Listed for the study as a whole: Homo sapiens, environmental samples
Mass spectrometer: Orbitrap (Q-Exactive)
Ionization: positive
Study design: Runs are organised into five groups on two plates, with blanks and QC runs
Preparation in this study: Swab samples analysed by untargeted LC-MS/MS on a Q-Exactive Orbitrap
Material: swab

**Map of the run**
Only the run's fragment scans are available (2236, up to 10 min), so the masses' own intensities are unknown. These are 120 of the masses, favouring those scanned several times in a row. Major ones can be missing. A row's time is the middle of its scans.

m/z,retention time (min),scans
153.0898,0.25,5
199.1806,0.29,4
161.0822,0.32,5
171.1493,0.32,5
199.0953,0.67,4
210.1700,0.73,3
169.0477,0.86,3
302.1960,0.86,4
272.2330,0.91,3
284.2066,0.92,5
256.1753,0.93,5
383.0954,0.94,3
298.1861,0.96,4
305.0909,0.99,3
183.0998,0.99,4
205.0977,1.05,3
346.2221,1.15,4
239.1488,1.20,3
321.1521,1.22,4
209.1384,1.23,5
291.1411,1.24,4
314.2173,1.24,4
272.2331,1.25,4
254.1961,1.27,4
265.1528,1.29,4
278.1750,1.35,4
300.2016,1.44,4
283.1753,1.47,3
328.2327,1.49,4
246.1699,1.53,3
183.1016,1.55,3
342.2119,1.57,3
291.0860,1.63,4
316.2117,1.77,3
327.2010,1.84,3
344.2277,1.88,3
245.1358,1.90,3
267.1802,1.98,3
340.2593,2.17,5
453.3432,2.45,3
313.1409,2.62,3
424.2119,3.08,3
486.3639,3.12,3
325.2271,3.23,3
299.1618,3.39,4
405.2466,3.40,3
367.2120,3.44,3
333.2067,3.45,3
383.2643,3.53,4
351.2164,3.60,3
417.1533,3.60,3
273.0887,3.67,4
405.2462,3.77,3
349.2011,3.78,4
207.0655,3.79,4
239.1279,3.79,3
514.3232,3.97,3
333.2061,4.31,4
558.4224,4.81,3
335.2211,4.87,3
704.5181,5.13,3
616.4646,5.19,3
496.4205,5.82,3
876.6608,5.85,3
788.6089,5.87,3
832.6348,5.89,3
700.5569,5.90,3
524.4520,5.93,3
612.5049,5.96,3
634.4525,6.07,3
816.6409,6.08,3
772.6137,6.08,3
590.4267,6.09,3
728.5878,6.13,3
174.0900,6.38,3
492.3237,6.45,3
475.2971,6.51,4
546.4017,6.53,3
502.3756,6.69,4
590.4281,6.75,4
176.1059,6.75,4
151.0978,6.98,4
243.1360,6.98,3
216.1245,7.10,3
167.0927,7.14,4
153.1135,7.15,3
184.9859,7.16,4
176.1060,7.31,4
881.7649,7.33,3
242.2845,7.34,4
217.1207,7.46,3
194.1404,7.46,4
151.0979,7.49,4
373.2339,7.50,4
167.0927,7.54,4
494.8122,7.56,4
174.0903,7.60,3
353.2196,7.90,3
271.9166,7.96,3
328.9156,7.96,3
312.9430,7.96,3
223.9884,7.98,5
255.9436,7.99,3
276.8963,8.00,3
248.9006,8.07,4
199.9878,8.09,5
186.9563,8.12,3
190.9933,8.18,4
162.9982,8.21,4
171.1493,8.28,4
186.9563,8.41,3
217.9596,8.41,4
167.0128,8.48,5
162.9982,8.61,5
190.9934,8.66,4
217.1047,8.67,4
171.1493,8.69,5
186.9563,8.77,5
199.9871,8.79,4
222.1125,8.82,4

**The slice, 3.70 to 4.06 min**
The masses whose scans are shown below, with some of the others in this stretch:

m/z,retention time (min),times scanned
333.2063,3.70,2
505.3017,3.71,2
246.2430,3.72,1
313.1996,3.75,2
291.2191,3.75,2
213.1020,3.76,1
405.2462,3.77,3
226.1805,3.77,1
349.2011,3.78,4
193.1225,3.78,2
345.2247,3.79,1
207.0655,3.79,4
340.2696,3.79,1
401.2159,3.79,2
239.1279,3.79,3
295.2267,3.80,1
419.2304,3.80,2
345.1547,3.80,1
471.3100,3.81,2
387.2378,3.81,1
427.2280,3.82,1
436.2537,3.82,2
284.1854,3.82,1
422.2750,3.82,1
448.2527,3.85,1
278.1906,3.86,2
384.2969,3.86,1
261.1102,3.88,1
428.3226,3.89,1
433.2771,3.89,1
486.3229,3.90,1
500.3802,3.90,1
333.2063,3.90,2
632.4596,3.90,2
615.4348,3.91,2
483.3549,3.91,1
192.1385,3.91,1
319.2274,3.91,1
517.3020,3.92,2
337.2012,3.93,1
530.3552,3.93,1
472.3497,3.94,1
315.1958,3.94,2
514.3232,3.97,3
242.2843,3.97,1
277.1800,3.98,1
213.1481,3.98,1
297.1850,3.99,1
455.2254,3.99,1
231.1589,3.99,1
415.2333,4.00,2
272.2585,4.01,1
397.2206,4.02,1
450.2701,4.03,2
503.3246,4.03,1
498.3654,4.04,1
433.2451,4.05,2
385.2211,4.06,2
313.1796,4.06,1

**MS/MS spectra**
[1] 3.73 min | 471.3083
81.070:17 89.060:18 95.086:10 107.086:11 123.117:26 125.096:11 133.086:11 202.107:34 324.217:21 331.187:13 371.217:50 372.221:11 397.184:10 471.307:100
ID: Ion formula probably C24H43N2O7+. This scan alone may not settle the call.
Peak assignments:
- 81.070: C6H9+
- 95.086: C7H11+
- 107.086: C8H11+
- 123.117: C9H15+
- 125.096: C8H13O+
- 202.107: C9H16NO4+
- 324.217: C18H30NO4+
- 331.187: C15H27N2O6+
- 371.217: C18H31N2O6+
- 471.307: precursor

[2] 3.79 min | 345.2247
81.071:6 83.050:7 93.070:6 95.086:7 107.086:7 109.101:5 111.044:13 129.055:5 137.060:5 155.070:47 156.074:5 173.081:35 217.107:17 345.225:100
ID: Low-mass fragments fit 129.055 C6H9O3+, 111.044 C6H7O2+, 109.101 C8H13+, 107.086 C8H11+, 95.086 C7H11+, 93.070 C7H9+, 83.050 C5H7O+, 81.071 C6H9+. Ranked ion formulas (unconfirmed): C16H34NaO6+, score 0.09.

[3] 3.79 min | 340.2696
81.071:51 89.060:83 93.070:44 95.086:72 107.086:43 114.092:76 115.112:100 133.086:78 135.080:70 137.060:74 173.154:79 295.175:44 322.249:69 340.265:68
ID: Low-mass fragments fit 135.080 C9H11O+, 115.112 C7H15O+, 114.092 C6H12NO+, 107.086 C8H11+, 95.086 C7H11+, 93.070 C7H9+, 89.060 C4H9O2+, 81.071 C6H9+.

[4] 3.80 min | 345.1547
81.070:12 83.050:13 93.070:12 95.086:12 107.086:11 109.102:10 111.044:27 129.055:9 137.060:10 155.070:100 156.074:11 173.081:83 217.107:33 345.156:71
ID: Ion formula probably C16H25O8+.
Peak assignments:
- 81.070: C6H9+
- 83.050: C5H7O+
- 93.070: C7H9+
- 95.086: C7H11+
- 107.086: C8H11+
- 109.102: C8H13+
- 111.044: C6H7O2+
- 129.055: C6H9O3+
- 137.060: C8H9O2+
- 155.070: C8H11O3+
- 173.081: C8H13O4+
- 217.107: C10H17O5+
- 345.156: precursor

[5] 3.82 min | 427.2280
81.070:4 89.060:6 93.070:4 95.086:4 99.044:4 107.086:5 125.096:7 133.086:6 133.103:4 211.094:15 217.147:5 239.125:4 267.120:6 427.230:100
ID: Ion formula probably C20H36NaO8+.
Peak assignments:
- 81.070: C6H9+
- 89.060: C4H9O2+
- 93.070: C7H9+
- 95.086: C7H11+
- 99.044: C5H7O2+
- 107.086: C8H11+
- 125.096: C8H13O+
- 211.094: C9H16NaO4+
- 239.125: C11H20NaO4+
- 267.120: C12H20NaO5+
- 427.230: precursor

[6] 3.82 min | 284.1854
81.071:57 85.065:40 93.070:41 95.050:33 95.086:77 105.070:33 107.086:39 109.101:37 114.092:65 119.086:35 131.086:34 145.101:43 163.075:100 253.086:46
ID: Composition C15H26NO4+; not identified further.
Peak assignments:
- 81.071: C6H9+
- 85.065: C5H9O+
- 93.070: C7H9+
- 95.050: C6H7O+
- 95.086: C7H11+
- 105.070: C8H9+
- 107.086: C8H11+
- 109.101: C8H13+
- 119.086: C9H11+
- 131.086: C10H11+
- 145.101: C11H13+

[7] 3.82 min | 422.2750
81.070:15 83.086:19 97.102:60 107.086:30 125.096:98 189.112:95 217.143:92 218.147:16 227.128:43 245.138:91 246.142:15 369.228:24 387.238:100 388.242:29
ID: Ion formula probably C20H40NO8+.
Peak assignments:
- 81.070: C6H9+
- 83.086: C6H11+
- 97.102: C7H13+
- 107.086: C8H11+
- 125.096: C8H13O+
- 189.112: C9H17O4+
- 217.143: C11H21O4+
- 227.128: C12H19O4+
- 245.138: C12H21O5+
- 369.228: C20H33O6+
- 387.238: C20H35O7+

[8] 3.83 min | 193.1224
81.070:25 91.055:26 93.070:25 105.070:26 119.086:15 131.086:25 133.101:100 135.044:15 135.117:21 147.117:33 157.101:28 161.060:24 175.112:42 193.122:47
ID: Composition C12H17O2+; not identified further.
Peak assignments:
- 81.070: C6H9+
- 91.055: C7H7+
- 93.070: C7H9+
- 105.070: C8H9+
- 119.086: C9H11+
- 131.086: C10H11+
- 135.044: C8H7O2+
- 135.117: C10H15+
- 147.117: C11H15+
- 157.101: C12H13+
- 175.112: C12H15O+
- 193.122: precursor

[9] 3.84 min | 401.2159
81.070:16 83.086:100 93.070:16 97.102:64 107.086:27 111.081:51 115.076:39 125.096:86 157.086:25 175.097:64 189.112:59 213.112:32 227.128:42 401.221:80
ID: Low-mass fragments fit 157.086 C8H13O3+, 125.096 C8H13O+, 115.076 C6H11O2+, 111.081 C7H11O+, 107.086 C8H11+, 97.102 C7H13+, 93.070 C7H9+, 83.086 C6H11+, 81.070 C6H9+. Ranked ion formulas (unconfirmed): C20H33O8+, score 0.45.

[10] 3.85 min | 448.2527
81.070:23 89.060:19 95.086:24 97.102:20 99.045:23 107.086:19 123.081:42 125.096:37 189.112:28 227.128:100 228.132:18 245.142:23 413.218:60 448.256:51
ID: Composition C21H38NO9+; not identified further.
Peak assignments:
- 81.070: C6H9+
- 89.060: C4H9O2+
- 95.086: C7H11+
- 97.102: C7H13+
- 99.045: C5H7O2+
- 107.086: C8H11+
- 123.081: C8H11O+
- 125.096: C8H13O+
- 189.112: C9H17O4+
- 227.128: C12H19O4+
- 245.142: C15H19NO2+•
- 413.218: C21H33O8+
- 448.256: precursor

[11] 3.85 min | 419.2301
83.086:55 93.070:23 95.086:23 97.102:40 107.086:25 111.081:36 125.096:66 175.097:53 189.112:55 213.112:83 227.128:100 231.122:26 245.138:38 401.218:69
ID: Ion formula probably C20H35O9+.
Peak assignments:
- 83.086: C6H11+
- 93.070: C7H9+
- 95.086: C7H11+
- 97.102: C7H13+
- 107.086: C8H11+
- 111.081: C7H11O+
- 125.096: C8H13O+
- 175.097: C8H15O4+
- 189.112: C9H17O4+
- 213.112: C11H17O4+
- 227.128: C12H19O4+
- 231.122: C11H19O5+
- 245.138: C12H21O5+
- 401.218: C20H33O8+

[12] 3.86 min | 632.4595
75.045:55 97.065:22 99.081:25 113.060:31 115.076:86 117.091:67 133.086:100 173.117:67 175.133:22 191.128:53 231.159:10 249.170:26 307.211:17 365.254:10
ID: [M+NH4]+ of C30H62O12; a weak lead is CC(O)COC(C)COC(C)COC(COCC(C)OCC(C)OC(C)CO)COCC(C)OCC(C)OC(C)CO or something close to it.
Peak assignments:
- 75.045: C3H7O2+
- 97.065: C6H9O+
- 99.081: C6H11O+
- 113.060: C6H9O2+
- 115.076: C6H11O2+
- 117.091: C6H13O2+
- 173.117: C9H17O3+
- 175.133: C9H19O3+
- 191.128: C9H19O4+
- 231.159: C12H23O4+
- 249.170: C12H25O5+
- 307.211: C15H31O6+

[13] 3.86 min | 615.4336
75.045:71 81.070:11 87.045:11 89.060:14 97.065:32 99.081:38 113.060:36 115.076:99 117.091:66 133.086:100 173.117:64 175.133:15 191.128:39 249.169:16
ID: Elutes with scan 12, and the two masses fit one molecule, C30H62O12, as [M+NH4]+ there and [M+H]+ here. That would make the ion C30H63O12+.
Possible structures for C30H62O12 [M+H]+ (probability):
- CC(O)COC(C)COC(C)COCC(COCC(C)OCC(C)OCC(C)O)OCC(C)OCC(C)OCC(C)O (0.07)
- CC(CO)OCC(C)OCC(C)OCC(C)OCC(C)OCC(C)OCC(C)OCC(C)OCC(C)OCC(O)CO (in silico) (0.05)
- COCCOCC(O)COC(C)COC(C)COC(C)COC(C)COC(C)COC(C)COC(C)COC(C)CO (0.04)
- CC(O)COC(C)COC(C)COC(COCC(C)OCC(C)OC(C)CO)COCC(C)OCC(C)OC(C)CO (0.03)
- something else (0.81)
Peak assignments:
- 75.045: C3H7O2+
- 81.070: C6H9+
- 87.045: C4H7O2+
- 89.060: C4H9O2+
- 97.065: C6H9O+
- 99.081: C6H11O+
- 113.060: C6H9O2+
- 115.076: C6H11O2+
- 117.091: C6H13O2+
- 173.117: C9H17O3+
- 175.133: C9H19O3+
- 191.128: C9H19O4+
- 249.169: C12H25O5+

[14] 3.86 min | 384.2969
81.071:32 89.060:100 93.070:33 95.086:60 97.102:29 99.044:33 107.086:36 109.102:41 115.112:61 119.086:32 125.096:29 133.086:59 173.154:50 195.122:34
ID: Ion formula probably C18H42NO7+. Another ion of the same compound would help confirm this.
Peak assignments:
- 81.071: C6H9+
- 89.060: C4H9O2+
- 93.070: C7H9+
- 95.086: C7H11+
- 97.102: C7H13+
- 99.044: C5H7O2+
- 107.086: C8H11+
- 109.102: C8H13+
- 115.112: C7H15O+
- 119.086: C9H11+
- 125.096: C8H13O+
- 173.154: C10H21O2+
- 195.122: C8H19O5+

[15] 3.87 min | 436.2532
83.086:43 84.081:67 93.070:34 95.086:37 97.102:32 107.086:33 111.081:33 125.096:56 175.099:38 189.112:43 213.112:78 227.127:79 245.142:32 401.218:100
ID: Ion formula probably C20H38NO9+.
Peak assignments:
- 83.086: C6H11+
- 93.070: C7H9+
- 95.086: C7H11+
- 97.102: C7H13+
- 107.086: C8H11+
- 111.081: C7H11O+
- 125.096: C8H13O+
- 175.099: C11H13NO+•
- 189.112: C9H17O4+
- 213.112: C11H17O4+
- 227.127: C12H19O4+
- 401.218: C20H33O8+

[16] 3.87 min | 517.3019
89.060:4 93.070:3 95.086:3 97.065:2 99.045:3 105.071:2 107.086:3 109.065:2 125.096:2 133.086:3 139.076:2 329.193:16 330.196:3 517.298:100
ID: Low-mass fragments fit 139.076 C8H11O2+, 125.096 C8H13O+, 109.065 C7H9O+, 107.086 C8H11+, 99.045 C5H7O2+, 97.065 C6H9O+, 95.086 C7H11+, 93.070 C7H9+, 89.060 C4H9O2+.

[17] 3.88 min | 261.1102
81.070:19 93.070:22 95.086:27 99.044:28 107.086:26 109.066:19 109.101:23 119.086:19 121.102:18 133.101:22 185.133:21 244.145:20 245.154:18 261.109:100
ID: Likely formula C13H18O4 ([M+Na]+, ion C13H18NaO4+). This scan alone may not settle the call.
Peak assignments:
- 81.070: C6H9+
- 93.070: C7H9+
- 95.086: C7H11+
- 99.044: C5H7O2+
- 107.086: C8H11+
- 109.066: C7H9O+
- 109.101: C8H13+
- 119.086: C9H11+
- 121.102: C9H13+
- 261.109: precursor

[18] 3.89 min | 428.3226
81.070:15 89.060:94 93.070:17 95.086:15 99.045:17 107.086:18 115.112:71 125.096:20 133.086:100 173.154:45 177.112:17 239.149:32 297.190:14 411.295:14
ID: Likely formula C20H42O8 ([M+NH4]+, ion C20H46NO8+).
Peak assignments:
- 81.070: C6H9+
- 89.060: C4H9O2+
- 93.070: C7H9+
- 95.086: C7H11+
- 99.045: C5H7O2+
- 107.086: C8H11+
- 115.112: C7H15O+
- 125.096: C8H13O+
- 173.154: C10H21O2+
- 177.112: C8H17O4+
- 239.149: C10H23O6+
- 297.190: C13H29O7+
- 411.295: C20H43O8+

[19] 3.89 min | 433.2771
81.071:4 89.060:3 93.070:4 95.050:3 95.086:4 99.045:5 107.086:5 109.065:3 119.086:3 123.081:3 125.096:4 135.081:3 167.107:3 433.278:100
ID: Appears at about the same time as scan 18, and together they fit one molecule, C20H42O8, as [M+NH4]+ there and [M+Na]+ here. That would make the ion C20H42NaO8+.
Peak assignments:
- 81.071: C6H9+
- 89.060: C4H9O2+
- 93.070: C7H9+
- 95.050: C6H7O+
- 95.086: C7H11+
- 99.045: C5H7O2+
- 107.086: C8H11+
- 109.065: C7H9O+
- 119.086: C9H11+
- 123.081: C8H11O+
- 125.096: C8H13O+
- 135.081: C9H11O+
- 167.107: C10H15O2+
- 433.278: precursor

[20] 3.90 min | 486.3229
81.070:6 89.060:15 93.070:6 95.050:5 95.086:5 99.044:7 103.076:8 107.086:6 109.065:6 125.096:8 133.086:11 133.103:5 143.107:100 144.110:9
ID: Low-mass fragments fit 143.107 C8H15O2+, 125.096 C8H13O+, 109.065 C7H9O+, 107.086 C8H11+, 103.076 C5H11O2+, 99.044 C5H7O2+, 95.086 C7H11+, 93.070 C7H9+, 89.060 C4H9O2+, 81.070 C6H9+.

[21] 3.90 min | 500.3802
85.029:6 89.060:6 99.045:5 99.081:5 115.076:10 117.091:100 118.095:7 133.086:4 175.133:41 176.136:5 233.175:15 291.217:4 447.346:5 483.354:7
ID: [M+NH4]+ of C24H50O9, probably PPG (8), CC(O)COC(C)COC(C)COC(C)COC(C)COC(C)COC(C)COC(C)CO.
Possible structures for C24H50O9 [M+NH4]+ (probability):
- PPG (8), CC(O)COC(C)COC(C)COC(C)COC(C)COC(C)COC(C)COC(C)CO (0.74)
- OCCCOCCCOCCCOCCCOCCCOCCCOCCCOCCCO (0.05)
- CC(O)COC(C)COC(C)COC(C)COCC(C)OCC(C)OCC(C)OCC(C)O (0.04)
- something else (0.17)
Peak assignments:
- 85.029: C4H5O2+
- 89.060: C4H9O2+ (*COC(C)CO)
- 99.045: C5H7O2+
- 99.081: C6H11O+
- 115.076: C6H11O2+
- 117.091: C6H13O2+
- 175.133: C9H19O3+
- 233.175: C12H25O4+
- 483.354: C24H51O9+

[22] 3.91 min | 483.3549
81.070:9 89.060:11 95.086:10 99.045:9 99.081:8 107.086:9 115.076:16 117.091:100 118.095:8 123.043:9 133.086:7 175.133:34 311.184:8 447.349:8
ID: Appears at about the same time as scan 21, and together they fit one molecule, C24H50O9, as [M+NH4]+ there and [M+H]+ here. [M+H]+ of C24H50O9; a weak lead is PPG (8), CC(O)COC(C)COC(C)COC(C)COC(C)COC(C)COC(C)COC(C)CO or something close to it. This scan alone may not settle the call.
Possible structures for C24H50O9 [M+H]+ (probability):
- PPG (8), CC(O)COC(C)COC(C)COC(C)COC(C)COC(C)COC(C)COC(C)CO (0.39)
- something else (0.61)
Peak assignments:
- 81.070: C6H9+
- 89.060: C4H9O2+
- 95.086: C7H11+
- 99.045: C5H7O2+
- 99.081: C6H11O+
- 107.086: C8H11+
- 115.076: C6H11O2+
- 117.091: C6H13O2+
- 123.043: C7H7O2+
- 175.133: C9H19O3+

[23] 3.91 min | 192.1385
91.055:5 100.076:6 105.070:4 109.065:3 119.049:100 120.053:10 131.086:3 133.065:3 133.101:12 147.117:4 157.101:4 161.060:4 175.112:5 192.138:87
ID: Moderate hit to DEET, CCN(CC)C(=O)c1cccc(C)c1; C12H17NO as [M+H]+. The formula is firmer than the structure.
Peak assignments:
- 91.055: C7H7+
- 100.076: C5H10NO+
- 109.065: C7H9O+
- 119.049: C8H7O+
- 192.138: precursor

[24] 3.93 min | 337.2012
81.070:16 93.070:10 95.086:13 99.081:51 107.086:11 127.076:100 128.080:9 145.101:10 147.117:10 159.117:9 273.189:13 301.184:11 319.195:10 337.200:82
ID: Likely formula C19H28O5 ([M+H]+, ion C19H29O5+).
Peak assignments:
- 81.070: C6H9+
- 93.070: C7H9+
- 95.086: C7H11+
- 99.081: C6H11O+
- 107.086: C8H11+
- 127.076: C7H11O2+
- 145.101: C11H13+
- 147.117: C11H15+
- 159.117: C12H15+
- 337.200: precursor

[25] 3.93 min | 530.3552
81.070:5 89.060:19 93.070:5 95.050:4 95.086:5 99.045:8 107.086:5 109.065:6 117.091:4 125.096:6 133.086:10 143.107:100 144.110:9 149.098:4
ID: Tentatively CCCCCC(=O)OCCOCCOCCOCCOCCOCCOCCOCCOCCO (C24H48O11, [M+NH4]+).
Possible structures for C24H48O11 [M+NH4]+ (probability):
- CCCCCC(=O)OCCOCCOCCOCCOCCOCCOCCOCCOCCO (0.60)
- something else (0.40)
Peak assignments:
- 81.070: C6H9+
- 89.060: C4H9O2+
- 93.070: C7H9+
- 95.050: C6H7O+
- 95.086: C7H11+
- 99.045: C5H7O2+
- 107.086: C8H11+
- 109.065: C7H9O+
- 117.091: C6H13O2+
- 125.096: C8H13O+
- 143.107: C8H15O2+

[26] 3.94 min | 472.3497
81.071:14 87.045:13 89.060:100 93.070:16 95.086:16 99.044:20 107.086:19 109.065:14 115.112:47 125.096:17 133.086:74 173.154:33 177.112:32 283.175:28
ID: Ion formula probably C22H50NO9+. This scan alone may not settle the call.
Possible structures for C22H46O9 [M+NH4]+ (probability):
- CCCCCCOCCOCCOCCOCCOCCOCCOCCOCCO (0.11)
- CCC(C)CCOCCOCCOCCOCCOCCOCCOCCOCCO (0.05)
- something else (0.84)
Peak assignments:
- 81.071: C6H9+
- 87.045: C4H7O2+
- 89.060: C4H9O2+
- 93.070: C7H9+
- 95.086: C7H11+
- 99.044: C5H7O2+
- 107.086: C8H11+
- 109.065: C7H9O+
- 115.112: C7H15O+
- 125.096: C8H13O+
- 173.154: C10H21O2+
- 177.112: C8H17O4+
- 283.175: C12H27O7+

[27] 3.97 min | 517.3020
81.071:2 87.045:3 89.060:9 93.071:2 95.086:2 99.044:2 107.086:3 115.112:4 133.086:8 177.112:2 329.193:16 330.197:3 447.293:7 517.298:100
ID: Low-mass fragments fit 115.112 C7H15O+, 107.086 C8H11+, 99.044 C5H7O2+, 95.086 C7H11+, 89.060 C4H9O2+, 87.045 C4H7O2+, 81.071 C6H9+.

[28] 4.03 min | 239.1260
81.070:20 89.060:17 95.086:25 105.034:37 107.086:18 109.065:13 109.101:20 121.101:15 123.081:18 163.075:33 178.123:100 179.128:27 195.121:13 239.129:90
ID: Low-mass fragments fit 123.081 C8H11O+, 109.101 C8H13+, 109.065 C7H9O+, 95.086 C7H11+, 89.060 C4H9O2+, 81.070 C6H9+.

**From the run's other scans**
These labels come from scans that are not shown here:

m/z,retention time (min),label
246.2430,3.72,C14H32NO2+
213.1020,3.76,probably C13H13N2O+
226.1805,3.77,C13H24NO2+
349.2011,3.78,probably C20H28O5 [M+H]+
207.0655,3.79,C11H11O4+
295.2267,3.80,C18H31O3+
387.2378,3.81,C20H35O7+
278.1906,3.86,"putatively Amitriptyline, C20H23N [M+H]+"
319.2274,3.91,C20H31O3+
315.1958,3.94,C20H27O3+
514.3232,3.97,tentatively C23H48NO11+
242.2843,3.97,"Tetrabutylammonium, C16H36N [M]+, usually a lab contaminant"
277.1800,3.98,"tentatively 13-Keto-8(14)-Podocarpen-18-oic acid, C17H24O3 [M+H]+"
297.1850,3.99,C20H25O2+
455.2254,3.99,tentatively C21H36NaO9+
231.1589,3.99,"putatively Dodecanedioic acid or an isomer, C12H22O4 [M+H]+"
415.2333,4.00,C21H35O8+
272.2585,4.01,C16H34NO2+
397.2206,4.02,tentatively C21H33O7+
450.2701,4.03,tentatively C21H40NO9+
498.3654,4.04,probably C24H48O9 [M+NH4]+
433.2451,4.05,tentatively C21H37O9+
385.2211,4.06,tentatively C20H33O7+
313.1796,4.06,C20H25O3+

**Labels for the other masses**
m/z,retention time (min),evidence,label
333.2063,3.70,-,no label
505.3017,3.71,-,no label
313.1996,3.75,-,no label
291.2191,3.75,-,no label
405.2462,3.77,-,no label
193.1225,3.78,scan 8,C12H17O2+
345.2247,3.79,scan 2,no label
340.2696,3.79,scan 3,no label
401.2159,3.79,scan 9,no label
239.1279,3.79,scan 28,no label
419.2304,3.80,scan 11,tentatively C20H35O9+
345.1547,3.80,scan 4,tentatively C16H25O8+
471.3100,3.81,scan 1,tentatively C24H43N2O7+
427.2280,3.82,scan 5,tentatively C20H36NaO8+
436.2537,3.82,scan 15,tentatively C20H38NO9+
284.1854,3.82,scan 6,C15H26NO4+
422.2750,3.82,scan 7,tentatively C20H40NO8+
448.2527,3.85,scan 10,C21H38NO9+
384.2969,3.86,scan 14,tentatively C18H42NO7+
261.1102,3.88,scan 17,probably C13H18O4 [M+Na]+
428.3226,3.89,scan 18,probably C20H42O8 [M+NH4]+
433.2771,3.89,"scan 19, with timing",probably [M+Na]+ of the molecule that gives 428.3226 (C20H42O8)
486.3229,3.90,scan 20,no label
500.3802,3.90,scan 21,"likely PPG (8), C24H50O9 [M+NH4]+, usually a lab contaminant"
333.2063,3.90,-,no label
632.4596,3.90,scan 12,"tentatively CC(O)COC(C)COC(C)COC(COCC(C)OCC(C)OC(C)CO)COCC(C)OCC(C)OC(C)CO or an isomer, C30H62O12 [M+NH4]+, usually a lab contaminant"
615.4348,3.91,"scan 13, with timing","probably [M+H]+ of the molecule that gives 632.4596 (C30H62O12), usually a lab contaminant"
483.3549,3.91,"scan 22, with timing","probably [M+H]+ of the molecule that gives 500.3802 (likely PPG (8)), usually a lab contaminant"
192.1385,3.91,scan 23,"tentatively DEET or an isomer, C12H17NO [M+H]+"
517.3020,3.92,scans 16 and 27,no label
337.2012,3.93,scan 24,probably C19H28O5 [M+H]+
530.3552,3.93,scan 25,"tentatively CCCCCC(=O)OCCOCCOCCOCCOCCOCCOCCOCCOCCO, C24H48O11 [M+NH4]+, usually a lab contaminant"
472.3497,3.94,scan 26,tentatively C22H50NO9+
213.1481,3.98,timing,probably [M+H-H2O]+ of the molecule that gives 231.1589 (putatively Dodecanedioic acid or an isomer)
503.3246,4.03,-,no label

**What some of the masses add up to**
- At 3.89 min, 2 masses probably come from one molecule, C20H42O8: 428.3226 [M+NH4]+ and 433.2771 [M+Na]+.
- At 3.90 min, 2 masses probably come from one molecule, likely PPG (8) (C24H50O9), usually a lab contaminant: 500.3802 [M+NH4]+ and 483.3549 [M+H]+.
- At 3.90 min, 2 masses probably come from one molecule, tentatively CC(O)COC(C)COC(C)COC(COCC(C)OCC(C)OC(C)CO)COCC(C)OCC(C)OC(C)CO or an isomer (C30H62O12), usually a lab contaminant: 632.4596 [M+NH4]+ and 615.4348 [M+H]+.
- At 3.99 min, 2 masses probably come from one molecule, putatively Dodecanedioic acid or an isomer (C12H22O4): 231.1589 [M+H]+ and 213.1481 [M+H-H2O]+.